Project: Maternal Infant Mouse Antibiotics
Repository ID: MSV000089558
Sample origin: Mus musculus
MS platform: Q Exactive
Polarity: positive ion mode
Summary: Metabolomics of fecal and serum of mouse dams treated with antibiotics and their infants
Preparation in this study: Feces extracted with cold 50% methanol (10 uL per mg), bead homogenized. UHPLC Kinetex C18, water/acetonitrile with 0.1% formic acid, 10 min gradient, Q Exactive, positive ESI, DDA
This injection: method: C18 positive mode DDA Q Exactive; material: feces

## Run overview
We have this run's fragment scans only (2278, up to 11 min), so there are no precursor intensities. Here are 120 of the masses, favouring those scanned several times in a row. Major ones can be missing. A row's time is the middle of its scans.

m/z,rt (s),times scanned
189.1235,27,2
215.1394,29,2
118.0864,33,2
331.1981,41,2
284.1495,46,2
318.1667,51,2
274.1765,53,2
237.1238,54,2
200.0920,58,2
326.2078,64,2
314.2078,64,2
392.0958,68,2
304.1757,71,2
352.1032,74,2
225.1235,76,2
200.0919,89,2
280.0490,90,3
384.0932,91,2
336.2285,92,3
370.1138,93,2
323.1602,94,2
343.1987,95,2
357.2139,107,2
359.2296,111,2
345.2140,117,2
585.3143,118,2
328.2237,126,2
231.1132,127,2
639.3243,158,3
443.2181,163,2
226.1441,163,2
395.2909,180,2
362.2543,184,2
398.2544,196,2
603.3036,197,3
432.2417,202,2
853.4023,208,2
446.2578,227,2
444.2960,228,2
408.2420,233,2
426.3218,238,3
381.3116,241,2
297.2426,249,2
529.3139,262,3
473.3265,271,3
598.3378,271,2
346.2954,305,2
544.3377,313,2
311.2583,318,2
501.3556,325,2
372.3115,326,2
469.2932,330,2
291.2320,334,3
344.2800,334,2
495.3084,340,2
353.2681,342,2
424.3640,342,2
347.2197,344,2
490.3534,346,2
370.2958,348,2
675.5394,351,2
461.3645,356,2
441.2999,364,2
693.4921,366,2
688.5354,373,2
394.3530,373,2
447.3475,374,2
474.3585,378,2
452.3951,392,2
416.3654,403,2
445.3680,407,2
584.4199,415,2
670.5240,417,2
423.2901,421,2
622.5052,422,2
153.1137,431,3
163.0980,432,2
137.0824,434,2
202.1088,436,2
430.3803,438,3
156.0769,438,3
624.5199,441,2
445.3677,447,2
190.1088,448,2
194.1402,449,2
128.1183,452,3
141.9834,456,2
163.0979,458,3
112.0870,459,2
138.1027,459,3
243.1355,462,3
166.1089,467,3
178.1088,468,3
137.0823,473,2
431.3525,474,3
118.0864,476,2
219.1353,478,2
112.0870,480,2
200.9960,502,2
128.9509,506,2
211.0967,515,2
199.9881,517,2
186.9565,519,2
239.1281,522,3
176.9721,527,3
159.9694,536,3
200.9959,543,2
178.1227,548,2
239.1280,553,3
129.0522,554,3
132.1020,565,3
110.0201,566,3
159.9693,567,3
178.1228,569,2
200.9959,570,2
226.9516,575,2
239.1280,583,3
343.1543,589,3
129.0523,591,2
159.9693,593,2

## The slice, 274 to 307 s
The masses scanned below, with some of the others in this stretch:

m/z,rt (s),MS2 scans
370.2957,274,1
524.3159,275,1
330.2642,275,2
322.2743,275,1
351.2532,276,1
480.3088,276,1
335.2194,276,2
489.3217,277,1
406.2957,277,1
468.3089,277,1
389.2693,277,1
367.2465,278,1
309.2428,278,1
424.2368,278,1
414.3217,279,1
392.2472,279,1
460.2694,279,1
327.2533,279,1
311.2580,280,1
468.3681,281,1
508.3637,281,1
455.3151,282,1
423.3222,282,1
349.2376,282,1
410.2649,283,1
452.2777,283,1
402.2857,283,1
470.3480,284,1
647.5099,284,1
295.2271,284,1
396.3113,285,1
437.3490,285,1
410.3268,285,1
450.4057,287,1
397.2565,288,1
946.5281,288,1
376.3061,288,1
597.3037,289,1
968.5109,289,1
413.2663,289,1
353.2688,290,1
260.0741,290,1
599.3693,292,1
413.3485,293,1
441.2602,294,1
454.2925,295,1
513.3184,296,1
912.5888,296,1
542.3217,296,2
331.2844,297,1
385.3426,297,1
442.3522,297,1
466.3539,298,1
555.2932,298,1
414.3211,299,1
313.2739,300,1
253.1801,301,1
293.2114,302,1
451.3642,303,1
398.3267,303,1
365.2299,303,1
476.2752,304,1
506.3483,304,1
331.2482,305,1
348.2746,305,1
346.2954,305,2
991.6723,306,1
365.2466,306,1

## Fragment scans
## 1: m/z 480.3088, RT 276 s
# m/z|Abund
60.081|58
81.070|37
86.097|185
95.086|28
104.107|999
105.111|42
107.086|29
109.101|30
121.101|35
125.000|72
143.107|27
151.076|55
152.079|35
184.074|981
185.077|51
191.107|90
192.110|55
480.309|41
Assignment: lysophosphatidylcholine; LPC 15:1; C23H46NO7P; [M+H]+.
Annotated peaks: 60.081 = C3H10N+; 86.097 = C5H12N+; 104.107 = C5H14NO+; 125.000 = C2H6O4P+; 151.076 = C9H11O2+; 184.074 = C5H15NO4P+; 191.107 = C12H15O2+; 480.309 = C23H47NO7P+ (precursor)

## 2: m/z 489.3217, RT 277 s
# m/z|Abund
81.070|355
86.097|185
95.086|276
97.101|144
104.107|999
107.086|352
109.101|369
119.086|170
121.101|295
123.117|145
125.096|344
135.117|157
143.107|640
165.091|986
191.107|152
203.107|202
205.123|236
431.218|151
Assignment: Fragments with one fitting formula: 165.091 C10H13O2+, 143.107 C8H15O2+, 135.117 C10H15+, 125.096 C8H13O+, 123.117 C9H15+, 119.086 C9H11+, 109.101 C8H13+, 107.086 C8H11+, 104.107 C5H14NO+, 97.101 C7H13+, 95.086 C7H11+, 86.097 C5H12N+, 81.070 C6H9+. Possible markers: 104.107 (choline).

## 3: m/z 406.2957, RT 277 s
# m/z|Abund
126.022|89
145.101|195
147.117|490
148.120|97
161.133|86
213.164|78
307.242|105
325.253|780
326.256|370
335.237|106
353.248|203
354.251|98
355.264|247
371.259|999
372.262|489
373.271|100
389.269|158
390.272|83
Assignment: Ion C24H40NO4+, likely [M+NH4]+ of C24H36O4; structure open.
Annotated peaks: 145.101 = C11H13+; 147.117 = C11H15+; 161.133 = C12H17+; 213.164 = C16H21+ (C8H19NO4 lost); 307.242 = C23H31+; 325.253 = C23H33O+; 335.237 = C24H31O+; 353.248 = C24H33O2+ (2 H2O + NH3 lost); 371.259 = C24H35O3+ (H2O + NH3 lost); 389.269 = C24H37O4+ (NH3 lost)
Candidates for C24H36O4 [M+NH4]+, with the chance of each: 3,12-Diketocholanic acid, CC(CCC(=O)O)C1CCC2C3CCC4CC(=O)CCC4(C)C3CC(=O)C12C 0.45; 3,7-Diketocholanic acid, CC(CCC(=O)O)C1CCC2C3C(=O)CC4CC(=O)CCC4(C)C3CCC12C 0.07; other 0.48

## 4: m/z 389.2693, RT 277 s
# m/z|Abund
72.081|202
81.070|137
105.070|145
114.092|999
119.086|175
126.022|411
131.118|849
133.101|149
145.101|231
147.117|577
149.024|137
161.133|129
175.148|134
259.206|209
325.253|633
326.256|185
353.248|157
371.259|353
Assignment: Comes out with scan 3, and together they fit one molecule, C24H36O4, as [M+NH4]+ there and [M+H]+ here. So this ion is probably C24H37O4+.
Annotated peaks: 81.070 = C6H9+; 105.070 = C8H9+; 119.086 = C9H11+; 133.101 = C10H13+; 145.101 = C11H13+; 147.117 = C11H15+; 149.024 = C8H5O3+; 161.133 = C12H17+; 175.148 = C13H19+; 259.206 = C18H27O+ (C6H10O3 lost); 325.253 = C23H33O+ (CH2O2 + H2O lost); 353.248 = C24H33O2+ (2 H2O lost); 371.259 = C24H35O3+ (H2O lost)
Candidates for C24H36O4 [M+H]+, with the chance of each: 3,12-Diketocholanic acid, CC(CCC(=O)O)C1CCC2C3CCC4CC(=O)CCC4(C)C3CC(=O)C12C 0.43; 3,6-Diketocholanic acid, CC(CCC(=O)O)C1CCC2C3CC(=O)C4CC(=O)CCC4(C)C3CCC12C 0.03; 3beta-Hydroxy-19-oxochol-5-en-24-oic Acid, CC(CCC(=O)O)C1CCC2C3CC=C4CC(O)CCC4(C=O)C3CCC12C 0.03; other 0.51

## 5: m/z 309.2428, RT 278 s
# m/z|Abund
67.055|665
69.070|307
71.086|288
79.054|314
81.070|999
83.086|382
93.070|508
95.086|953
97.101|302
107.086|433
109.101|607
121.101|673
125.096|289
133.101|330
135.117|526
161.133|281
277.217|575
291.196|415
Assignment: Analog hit: FA 18:2;O | [M+H]+ | delta +12.0000 | +C. Likely C19H32O3, observed as [M+H]+. Treat the relationship as a lead only.
Annotated peaks: 67.055 = C5H7+; 69.070 = C5H9+; 71.086 = C5H11+; 79.054 = C6H7+; 81.070 = C6H9+; 83.086 = C6H11+; 93.070 = C7H9+; 95.086 = C7H11+; 97.101 = C7H13+; 107.086 = C8H11+; 109.101 = C8H13+; 125.096 = C8H13O+ (C11H20O2 lost); 133.101 = C10H13+ (C9H20O3 lost); 135.117 = C10H15+ (C9H18O3 lost); 161.133 = C12H17+ (C7H16O3 lost)

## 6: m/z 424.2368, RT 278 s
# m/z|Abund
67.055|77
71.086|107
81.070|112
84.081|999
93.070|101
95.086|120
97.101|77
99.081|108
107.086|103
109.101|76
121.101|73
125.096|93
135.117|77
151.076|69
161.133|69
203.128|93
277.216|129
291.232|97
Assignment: Fragments with one fitting formula: 161.133 C12H17+, 151.076 C9H11O2+, 135.117 C10H15+, 125.096 C8H13O+, 109.101 C8H13+, 107.086 C8H11+, 99.081 C6H11O+, 97.101 C7H13+, 95.086 C7H11+, 93.070 C7H9+, 84.081 C5H10N+, 81.070 C6H9+, 71.086 C5H11+, 67.055 C5H7+. Possible markers: 84.081 (lysine or pipecolate immonium). Candidate ion formulas, none certain: C19H38NO7S+ 0.46.

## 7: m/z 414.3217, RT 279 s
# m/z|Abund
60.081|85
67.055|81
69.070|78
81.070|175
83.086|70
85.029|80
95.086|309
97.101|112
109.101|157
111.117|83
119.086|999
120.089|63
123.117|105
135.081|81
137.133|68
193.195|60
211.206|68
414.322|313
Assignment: The ion is C23H44NO5+.
Annotated peaks: 60.081 = C3H10N+; 67.055 = C5H7+; 69.070 = C5H9+; 81.070 = C6H9+; 83.086 = C6H11+; 85.029 = C4H5O2+; 95.086 = C7H11+; 97.101 = C7H13+; 109.101 = C8H13+; 111.117 = C8H15+; 119.086 = C9H11+; 123.117 = C9H15+; 135.081 = C9H11O+; 137.133 = C10H17+; 193.195 = C14H25+; 211.206 = C14H27O+; 414.322 = C23H44NO5+ (precursor)

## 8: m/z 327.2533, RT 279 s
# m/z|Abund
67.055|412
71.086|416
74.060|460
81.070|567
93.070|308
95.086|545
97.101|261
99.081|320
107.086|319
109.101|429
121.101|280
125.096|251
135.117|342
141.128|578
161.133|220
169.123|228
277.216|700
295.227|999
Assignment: Ion C19H35O4+, likely [M+H]+ of C19H34O4; structure open.
Annotated peaks: 67.055 = C5H7+; 71.086 = C5H11+; 81.070 = C6H9+; 93.070 = C7H9+; 95.086 = C7H11+; 97.101 = C7H13+; 99.081 = C6H11O+; 107.086 = C8H11+; 109.101 = C8H13+; 125.096 = C8H13O+; 135.117 = C10H15+ (C9H20O4 lost); 141.128 = C9H17O+ (C10H18O3 lost); 161.133 = C12H17+; 169.123 = C10H17O2+ (C9H18O2 lost); 277.216 = C18H29O2+; 295.227 = C18H31O3+ (CH4O lost)
Candidates for C19H34O4 [M+H]+, with the chance of each: CCCCCC(=O)CCCC(=O)CCCCCCCC(=O)OC (in silico) 0.12; other 0.88

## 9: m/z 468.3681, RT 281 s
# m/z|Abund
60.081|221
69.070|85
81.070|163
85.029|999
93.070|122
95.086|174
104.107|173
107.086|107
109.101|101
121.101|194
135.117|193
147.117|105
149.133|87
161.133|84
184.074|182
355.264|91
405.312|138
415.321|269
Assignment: [M+H]+ of CAR 20:2;O, C27H49NO5 (rule-based lipid annotation).
Annotated peaks: 60.081 = C3H10N+; 69.070 = C5H9+; 81.070 = C6H9+; 85.029 = C4H5O2+; 93.070 = C7H9+; 95.086 = C7H11+; 104.107 = C5H14NO+; 107.086 = C8H11+; 109.101 = C8H13+; 135.117 = C10H15+; 147.117 = C11H15+; 149.133 = C11H17+; 161.133 = C12H17+; 355.264 = C24H35O2+; 415.321 = C27H43O3+ (2 H2O + NH3 lost)

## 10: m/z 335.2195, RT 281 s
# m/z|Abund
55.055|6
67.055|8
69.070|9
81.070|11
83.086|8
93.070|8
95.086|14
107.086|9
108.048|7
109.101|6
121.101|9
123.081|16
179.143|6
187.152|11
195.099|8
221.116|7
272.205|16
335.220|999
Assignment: Ion C18H32NaO4+, likely [M+Na]+ of C18H32O4; structure open. A better scan would help confirm this.
Annotated peaks: 55.055 = C4H7+; 67.055 = C5H7+; 69.070 = C5H9+; 81.070 = C6H9+; 83.086 = C6H11+; 93.070 = C7H9+; 95.086 = C7H11+; 107.086 = C8H11+; 109.101 = C8H13+; 123.081 = C8H11O+; 179.143 = C12H19O+ (C6H13NaO3 lost); 195.099 = C9H16NaO3+ (C9H16O lost); 221.116 = C11H18NaO3+ (C7H14O lost); 335.220 = C18H32NaO4+ (precursor)

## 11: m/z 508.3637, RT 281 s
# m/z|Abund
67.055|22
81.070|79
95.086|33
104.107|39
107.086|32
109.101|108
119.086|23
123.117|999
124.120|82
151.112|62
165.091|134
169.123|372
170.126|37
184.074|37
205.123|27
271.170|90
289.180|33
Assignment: Ion C29H50NO6+, likely [M+NH4]+ of C29H46O6; structure open.
Annotated peaks: 81.070 = C6H9+; 109.101 = C8H13+; 123.117 = C9H15+; 151.112 = C10H15O+; 165.091 = C10H13O2+; 169.123 = C10H17O2+; 271.170 = C18H23O2+

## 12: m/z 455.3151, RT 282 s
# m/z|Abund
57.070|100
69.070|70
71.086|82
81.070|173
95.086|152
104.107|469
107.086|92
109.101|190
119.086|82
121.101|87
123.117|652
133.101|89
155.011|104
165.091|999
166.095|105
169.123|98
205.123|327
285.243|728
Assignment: Comes out with scan 11, and together they fit one molecule, C29H46O6, as [M+NH4]+ there and [M+H-2H2O]+ here. Going by this scan only: Tentatively 13'-carboxy-alpha-tocotrienol, CC(=CCCC(C)=CCCC1(C)CCc2c(C)c(O)c(C)c(C)c2O1)CCC=C(C)C(=O)O or a related isomer (C29H42O4, [M+H]+). Class: Prenol lipids.
Annotated peaks: 57.070 = C4H9+; 69.070 = C5H9+; 71.086 = C5H11+; 81.070 = C6H9+; 95.086 = C7H11+; 107.086 = C8H11+; 109.101 = C8H13+; 119.086 = C9H11+; 123.117 = C9H15+; 133.101 = C10H13+; 165.091 = C10H13O2+; 169.123 = C10H17O2+; 205.123 = C13H17O2+; 285.243 = C17H33O3+ (C12H10O lost)
Candidates for C29H42O4 [M+H]+, with the chance of each: 13'-carboxy-alpha-tocotrienol, CC(=CCCC(C)=CCCC1(C)CCc2c(C)c(O)c(C)c(C)c2O1)CCC=C(C)C(=O)O 0.19; CC(=CCCC1(C)CCc2cc(O)c(C)c(C)c2O1)CCC=C(C)CC(C)C=C(C)C(=O)O 0.07; other 0.74

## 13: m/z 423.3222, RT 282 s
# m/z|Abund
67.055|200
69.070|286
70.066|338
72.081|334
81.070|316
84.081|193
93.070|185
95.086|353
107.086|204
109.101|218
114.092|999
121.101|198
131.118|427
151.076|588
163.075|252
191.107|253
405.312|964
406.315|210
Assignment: The ion is C24H43N2O4+.
Annotated peaks: 67.055 = C5H7+; 69.070 = C5H9+; 70.066 = C4H8N+; 72.081 = C4H10N+; 81.070 = C6H9+; 84.081 = C5H10N+; 93.070 = C7H9+; 95.086 = C7H11+; 107.086 = C8H11+; 109.101 = C8H13+; 114.092 = C6H12NO+; 131.118 = C6H15N2O+; 151.076 = C9H11O2+; 163.075 = C10H11O2+; 191.107 = C12H15O2+; 405.312 = C24H41N2O3+ (H2O lost)

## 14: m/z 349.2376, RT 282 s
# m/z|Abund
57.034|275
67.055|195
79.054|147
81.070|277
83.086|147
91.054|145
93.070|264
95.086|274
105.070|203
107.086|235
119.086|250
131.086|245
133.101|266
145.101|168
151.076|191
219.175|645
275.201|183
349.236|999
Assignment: The ion is C21H33O4+.
Annotated peaks: 57.034 = C3H5O+; 67.055 = C5H7+; 79.054 = C6H7+; 81.070 = C6H9+; 83.086 = C6H11+; 91.054 = C7H7+; 93.070 = C7H9+; 95.086 = C7H11+; 105.070 = C8H9+; 107.086 = C8H11+; 119.086 = C9H11+; 131.086 = C10H11+; 133.101 = C10H13+; 145.101 = C11H13+; 151.076 = C9H11O2+ (C12H22O2 lost); 219.175 = C15H23O+ (C6H10O3 lost); 275.201 = C18H27O2+ (C3H6O2 lost); 349.236 = C21H33O4+ (precursor)

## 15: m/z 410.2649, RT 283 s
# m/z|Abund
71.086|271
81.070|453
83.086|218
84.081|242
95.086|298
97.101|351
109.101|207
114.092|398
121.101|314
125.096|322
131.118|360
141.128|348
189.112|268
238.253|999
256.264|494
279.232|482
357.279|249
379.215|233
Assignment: Candidate ion formulas, none certain: C21H36N3O5+ 0.88. If right, neutral C21H35N3O5, [M+H]+. Assuming C21H36N3O5+: fragments: 279.232 C18H31O2+, 238.253 C16H32N+, 189.112 C9H17O4+, 141.128 C9H17O+, 131.118 C6H15N2O+, 125.096 C8H13O+, 114.092 C6H12NO+, 109.101 C8H13+, 97.101 C7H13+, 95.086 C7H11+, 84.081 C5H10N+, 83.086 C6H11+, 81.070 C6H9+, 71.086 C5H11+.

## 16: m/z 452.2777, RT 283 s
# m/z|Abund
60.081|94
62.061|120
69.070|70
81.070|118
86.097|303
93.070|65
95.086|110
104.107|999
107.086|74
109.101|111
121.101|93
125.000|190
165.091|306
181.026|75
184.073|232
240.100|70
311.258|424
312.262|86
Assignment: The ion is C21H43NO7P+. Class: Glycerophospholipids.
Annotated peaks: 60.081 = C3H10N+; 62.061 = C2H8NO+; 69.070 = C5H9+; 81.070 = C6H9+; 86.097 = C5H12N+; 93.070 = C7H9+; 95.086 = C7H11+; 104.107 = C5H14NO+; 107.086 = C8H11+; 109.101 = C8H13+; 125.000 = C2H6O4P+; 165.091 = C10H13O2+; 181.026 = C5H10O5P+; 184.073 = C5H15NO4P+; 240.100 = C8H19NO5P+; 311.258 = C19H35O3+ (C2H8NO4P lost)

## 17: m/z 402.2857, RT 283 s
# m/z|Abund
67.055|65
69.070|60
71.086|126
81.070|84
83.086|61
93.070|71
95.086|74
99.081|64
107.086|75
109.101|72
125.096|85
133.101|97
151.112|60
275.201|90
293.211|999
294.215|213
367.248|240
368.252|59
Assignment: Tentatively the lipid MG 18:3;O2 (C21H36O6, [M+NH4]+).
Annotated peaks: 67.055 = C5H7+; 69.070 = C5H9+; 71.086 = C5H11+; 81.070 = C6H9+; 83.086 = C6H11+; 93.070 = C7H9+; 95.086 = C7H11+; 99.081 = C6H11O+; 107.086 = C8H11+; 109.101 = C8H13+; 125.096 = C8H13O+; 133.101 = C10H13+; 151.112 = C10H15O+; 275.201 = C18H27O2+; 293.211 = C18H29O3+; 367.248 = C21H35O5+ (H2O + NH3 lost)

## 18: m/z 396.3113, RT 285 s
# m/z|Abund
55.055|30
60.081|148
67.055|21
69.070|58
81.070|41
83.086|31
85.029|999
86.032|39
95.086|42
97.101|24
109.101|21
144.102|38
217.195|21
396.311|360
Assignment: acylcarnitine; CAR 16:2; C23H41NO4; [M+H]+.
Annotated peaks: 60.081 = C3H10N+; 69.070 = C5H9+; 81.070 = C6H9+; 85.029 = C4H5O2+; 95.086 = C7H11+; 396.311 = C23H42NO4+ (precursor)

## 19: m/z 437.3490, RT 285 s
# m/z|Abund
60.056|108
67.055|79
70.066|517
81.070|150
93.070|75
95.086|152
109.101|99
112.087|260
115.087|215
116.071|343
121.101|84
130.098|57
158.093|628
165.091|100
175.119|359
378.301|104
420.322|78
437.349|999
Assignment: Ion C24H45N4O3+, likely [M+H]+ of C24H44N4O3; structure open.
Annotated peaks: 67.055 = C5H7+; 70.066 = C4H8N+; 81.070 = C6H9+; 93.070 = C7H9+; 95.086 = C7H11+; 109.101 = C8H13+; 112.087 = C5H10N3+; 115.087 = C5H11N2O+; 116.071 = C5H10NO2+; 130.098 = C5H12N3O+; 158.093 = C6H12N3O2+; 165.091 = C10H13O2+; 175.119 = C6H15N4O2+; 378.301 = C23H40NO3+ (CH5N3 lost); 420.322 = C24H42N3O3+ (NH3 lost); 437.349 = C24H45N4O3+ (precursor)

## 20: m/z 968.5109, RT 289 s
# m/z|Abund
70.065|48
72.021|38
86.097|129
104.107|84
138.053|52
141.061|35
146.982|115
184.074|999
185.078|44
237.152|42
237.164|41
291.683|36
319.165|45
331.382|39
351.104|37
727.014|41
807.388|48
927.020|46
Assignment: Fragments with one fitting formula: 104.107 C5H14NO+, 86.097 C5H12N+.

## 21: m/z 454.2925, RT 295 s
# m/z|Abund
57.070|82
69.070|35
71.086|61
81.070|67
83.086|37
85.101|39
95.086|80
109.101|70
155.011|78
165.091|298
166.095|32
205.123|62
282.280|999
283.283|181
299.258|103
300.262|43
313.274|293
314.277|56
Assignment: Tentatively the lipid LPE 16:0 (C21H44NO7P, [M+H]+).
Annotated peaks: 57.070 = C4H9+; 71.086 = C5H11+; 81.070 = C6H9+; 95.086 = C7H11+; 109.101 = C8H13+; 155.011 = C3H8O5P+; 165.091 = C10H13O2+; 205.123 = C13H17O2+; 282.280 = C18H36NO+ (C3H9O6P lost); 299.258 = C18H35O3+ (C3H10NO4P lost); 313.274 = C19H37O3+ (C2H8NO4P lost)

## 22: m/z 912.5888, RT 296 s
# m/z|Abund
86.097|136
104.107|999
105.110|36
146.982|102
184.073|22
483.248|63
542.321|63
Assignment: Fragments with one fitting formula: 104.107 C5H14NO+, 86.097 C5H12N+. Possible markers: 104.107 (choline).

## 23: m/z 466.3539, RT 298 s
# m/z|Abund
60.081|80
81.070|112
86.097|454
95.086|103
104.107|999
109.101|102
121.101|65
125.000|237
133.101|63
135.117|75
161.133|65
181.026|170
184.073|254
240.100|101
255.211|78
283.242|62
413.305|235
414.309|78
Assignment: Tentative composition C27H48NO5+. A better scan would help confirm this.
Annotated peaks: 60.081 = C3H10N+; 81.070 = C6H9+; 86.097 = C5H12N+; 95.086 = C7H11+; 104.107 = C5H14NO+; 109.101 = C8H13+; 133.101 = C10H13+; 135.117 = C10H15+; 161.133 = C12H17+; 240.100 = C12H16O5+•; 255.211 = C19H27+; 413.305 = C27H41O3+ (2 H2O + NH3 lost)

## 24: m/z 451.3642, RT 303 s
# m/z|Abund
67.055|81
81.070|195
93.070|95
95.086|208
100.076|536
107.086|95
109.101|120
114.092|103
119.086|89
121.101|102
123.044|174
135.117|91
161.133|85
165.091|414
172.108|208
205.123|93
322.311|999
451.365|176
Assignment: Fragments with one fitting formula: 172.108 C7H14N3O2+, 165.091 C10H13O2+, 161.133 C12H17+, 135.117 C10H15+, 123.044 C7H7O2+, 119.086 C9H11+, 114.092 C6H12NO+, 109.101 C8H13+, 107.086 C8H11+, 100.076 C5H10NO+, 95.086 C7H11+, 93.070 C7H9+, 81.070 C6H9+, 67.055 C5H7+. Candidate ion formulas, none certain: C25H47N4O3+ 0.27.

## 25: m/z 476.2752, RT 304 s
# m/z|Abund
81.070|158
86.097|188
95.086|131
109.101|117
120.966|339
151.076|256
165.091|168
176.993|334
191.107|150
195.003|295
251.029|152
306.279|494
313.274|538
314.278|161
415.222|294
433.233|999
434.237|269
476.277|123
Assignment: Tentative: LPE 16:0 (C21H44NO7P, [M+Na]+). The spectrum gives chain length, not branching or attachment site.
Annotated peaks: 81.070 = C6H9+; 95.086 = C7H11+; 109.101 = C8H13+; 176.993 = C3H7NaO5P+; 195.003 = C3H9NaO6P+; 313.274 = C19H37O3+ (C2H7NNaO4P lost); 415.222 = C19H37NaO6P+ (C2H7NO lost); 433.233 = C19H39NaO7P+ (C2H5N lost); 476.277 = C21H44NNaO7P+ (precursor)

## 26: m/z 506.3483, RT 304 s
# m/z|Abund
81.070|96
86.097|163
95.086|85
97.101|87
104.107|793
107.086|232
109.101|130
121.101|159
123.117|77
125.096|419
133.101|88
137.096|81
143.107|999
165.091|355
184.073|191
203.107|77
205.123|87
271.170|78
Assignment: The ion is C29H48NO6+. Class: Prenol lipids.
Annotated peaks: 81.070 = C6H9+; 95.086 = C7H11+; 97.101 = C7H13+; 107.086 = C8H11+; 109.101 = C8H13+; 123.117 = C9H15+; 125.096 = C8H13O+; 133.101 = C10H13+; 137.096 = C9H13O+; 143.107 = C8H15O2+; 165.091 = C10H13O2+; 203.107 = C13H15O2+; 205.123 = C13H17O2+; 271.170 = C18H23O2+

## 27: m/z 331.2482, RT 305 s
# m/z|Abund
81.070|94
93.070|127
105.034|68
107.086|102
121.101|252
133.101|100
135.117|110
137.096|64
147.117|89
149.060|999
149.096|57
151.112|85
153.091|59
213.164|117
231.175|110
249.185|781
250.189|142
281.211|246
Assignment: Ion C18H35O5+, likely [M+H]+ of C18H34O5; structure open.
Annotated peaks: 81.070 = C6H9+; 93.070 = C7H9+; 105.034 = C7H5O+; 107.086 = C8H11+; 133.101 = C10H13+; 135.117 = C10H15+; 137.096 = C9H13O+; 147.117 = C11H15+; 149.060 = C9H9O2+; 149.096 = C10H13O+; 151.112 = C10H15O+; 153.091 = C9H13O2+; 213.164 = C16H21+; 231.175 = C16H23O+; 249.185 = C16H25O2+; 281.211 = C17H29O3+
Candidates for C18H34O5 [M+H]+, with the chance of each: COC(=O)CCCCCCCC(O)CCCCCCC(=O)OC (in silico) 0.13; other 0.87

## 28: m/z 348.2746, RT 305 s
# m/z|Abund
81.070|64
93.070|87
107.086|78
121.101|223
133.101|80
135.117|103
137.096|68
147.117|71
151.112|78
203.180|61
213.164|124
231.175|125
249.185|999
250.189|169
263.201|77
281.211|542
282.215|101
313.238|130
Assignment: Elutes with scan 27, and together they fit one molecule, C18H34O5, as [M+H]+ there and [M+NH4]+ here. The ion is then C18H38NO5+.
Annotated peaks: 81.070 = C6H9+; 93.070 = C7H9+; 107.086 = C8H11+; 133.101 = C10H13+; 135.117 = C10H15+; 137.096 = C9H13O+; 147.117 = C11H15+; 151.112 = C10H15O+; 203.180 = C15H23+; 231.175 = C16H23O+; 249.185 = C16H25O2+; 263.201 = C17H27O2+; 281.211 = C17H29O3+; 313.238 = C18H33O4+ (H2O + NH3 lost)
Candidates for C18H34O5 [M+NH4]+, with the chance of each: COC(=O)CCCCCCCC(O)CCCCCCC(=O)OC (in silico) 0.11; COC(=O)CCCCCCCCC(O)CCCCCC(=O)OC (in silico) 0.03; other 0.86

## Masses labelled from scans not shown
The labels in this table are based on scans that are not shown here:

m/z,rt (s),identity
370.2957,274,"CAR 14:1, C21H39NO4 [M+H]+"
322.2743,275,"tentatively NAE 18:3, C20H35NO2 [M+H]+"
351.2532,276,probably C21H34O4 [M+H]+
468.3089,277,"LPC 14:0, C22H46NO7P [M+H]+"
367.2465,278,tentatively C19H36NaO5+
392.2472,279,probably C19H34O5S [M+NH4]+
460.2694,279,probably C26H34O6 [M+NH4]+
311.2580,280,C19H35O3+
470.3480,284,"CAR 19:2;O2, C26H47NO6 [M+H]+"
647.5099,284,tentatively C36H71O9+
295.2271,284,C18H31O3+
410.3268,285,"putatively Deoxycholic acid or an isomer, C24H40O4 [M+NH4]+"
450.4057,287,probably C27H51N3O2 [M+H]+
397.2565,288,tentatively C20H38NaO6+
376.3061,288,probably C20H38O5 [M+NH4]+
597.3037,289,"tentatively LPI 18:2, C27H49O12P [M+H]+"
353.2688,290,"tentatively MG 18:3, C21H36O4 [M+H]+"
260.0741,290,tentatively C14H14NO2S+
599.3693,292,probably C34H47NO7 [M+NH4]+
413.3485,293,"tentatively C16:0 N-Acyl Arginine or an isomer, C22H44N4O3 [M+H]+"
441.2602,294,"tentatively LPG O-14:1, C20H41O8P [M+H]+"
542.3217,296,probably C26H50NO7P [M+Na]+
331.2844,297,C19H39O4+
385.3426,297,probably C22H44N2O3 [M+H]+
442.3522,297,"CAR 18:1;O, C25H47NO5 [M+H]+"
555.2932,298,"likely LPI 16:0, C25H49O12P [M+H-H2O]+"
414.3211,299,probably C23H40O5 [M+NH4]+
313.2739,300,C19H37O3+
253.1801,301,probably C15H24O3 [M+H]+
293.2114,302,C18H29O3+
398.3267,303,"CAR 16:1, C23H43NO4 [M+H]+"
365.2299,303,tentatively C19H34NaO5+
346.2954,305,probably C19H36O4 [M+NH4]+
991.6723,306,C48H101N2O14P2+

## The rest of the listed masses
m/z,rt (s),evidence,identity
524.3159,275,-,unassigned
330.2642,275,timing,probably [M+NH4]+ of the molecule that gives 335.2194 (C18H32O4)
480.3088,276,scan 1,"LPC 15:1, C23H46NO7P [M+H]+"
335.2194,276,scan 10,probably C18H32O4 [M+Na]+
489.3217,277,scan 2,unassigned
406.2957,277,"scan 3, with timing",probably [M+NH4]+ of the molecule that gives 389.2693 (C24H36O4)
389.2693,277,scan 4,probably C24H36O4 [M+H]+
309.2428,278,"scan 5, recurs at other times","probably C19H32O3 [M+H]+ (perhaps background, or a peak's tail)"
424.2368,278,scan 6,unassigned
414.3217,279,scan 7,C23H44NO5+
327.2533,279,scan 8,probably C19H34O4 [M+H]+
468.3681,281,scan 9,"CAR 20:2;O, C27H49NO5 [M+H]+"
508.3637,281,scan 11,probably C29H46O6 [M+NH4]+
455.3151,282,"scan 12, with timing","tentatively 13'-carboxy-alpha-tocotrienol or an isomer, C29H42O4 [M+H]+, though it may just be [M+H-2H2O]+ of the molecule that gives 508.3637 (C29H46O6)"
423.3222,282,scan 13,C24H43N2O4+
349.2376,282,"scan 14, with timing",probably [M+H-2H2O]+ of the molecule that gives 402.2857 (tentatively MG 18:3;O2)
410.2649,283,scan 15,unassigned
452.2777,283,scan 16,C21H43NO7P+
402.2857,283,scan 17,"tentatively MG 18:3;O2, C21H36O6 [M+NH4]+"
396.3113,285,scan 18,"CAR 16:2, C23H41NO4 [M+H]+"
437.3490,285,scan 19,probably C24H44N4O3 [M+H]+
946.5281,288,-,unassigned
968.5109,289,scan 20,unassigned
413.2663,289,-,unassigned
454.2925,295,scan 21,"tentatively LPE 16:0, C21H44NO7P [M+H]+"
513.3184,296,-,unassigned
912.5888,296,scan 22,unassigned
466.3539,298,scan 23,tentatively C27H48NO5+
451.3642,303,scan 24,unassigned
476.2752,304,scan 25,"tentatively LPE 16:0 or an isomer, C21H44NO7P [M+Na]+"
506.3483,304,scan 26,C29H48NO6+
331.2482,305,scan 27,probably C18H34O5 [M+H]+
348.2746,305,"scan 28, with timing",probably [M+NH4]+ of the molecule that gives 331.2482 (C18H34O5)
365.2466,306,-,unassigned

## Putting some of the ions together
- At 276 s, 2 masses probably come from one molecule, C18H32O4: 335.2194 [M+Na]+ and 330.2642 [M+NH4]+.
- At 277 s, 2 masses probably come from one molecule, C24H36O4: 389.2693 [M+H]+ and 406.2957 [M+NH4]+.
- At 283 s, 2 masses probably come from one molecule, tentatively MG 18:3;O2 (C21H36O6): 402.2857 [M+NH4]+ and 349.2376 [M+H-2H2O]+.
- At 305 s, 2 masses probably come from one molecule, C18H34O5: 331.2482 [M+H]+ and 348.2746 [M+NH4]+.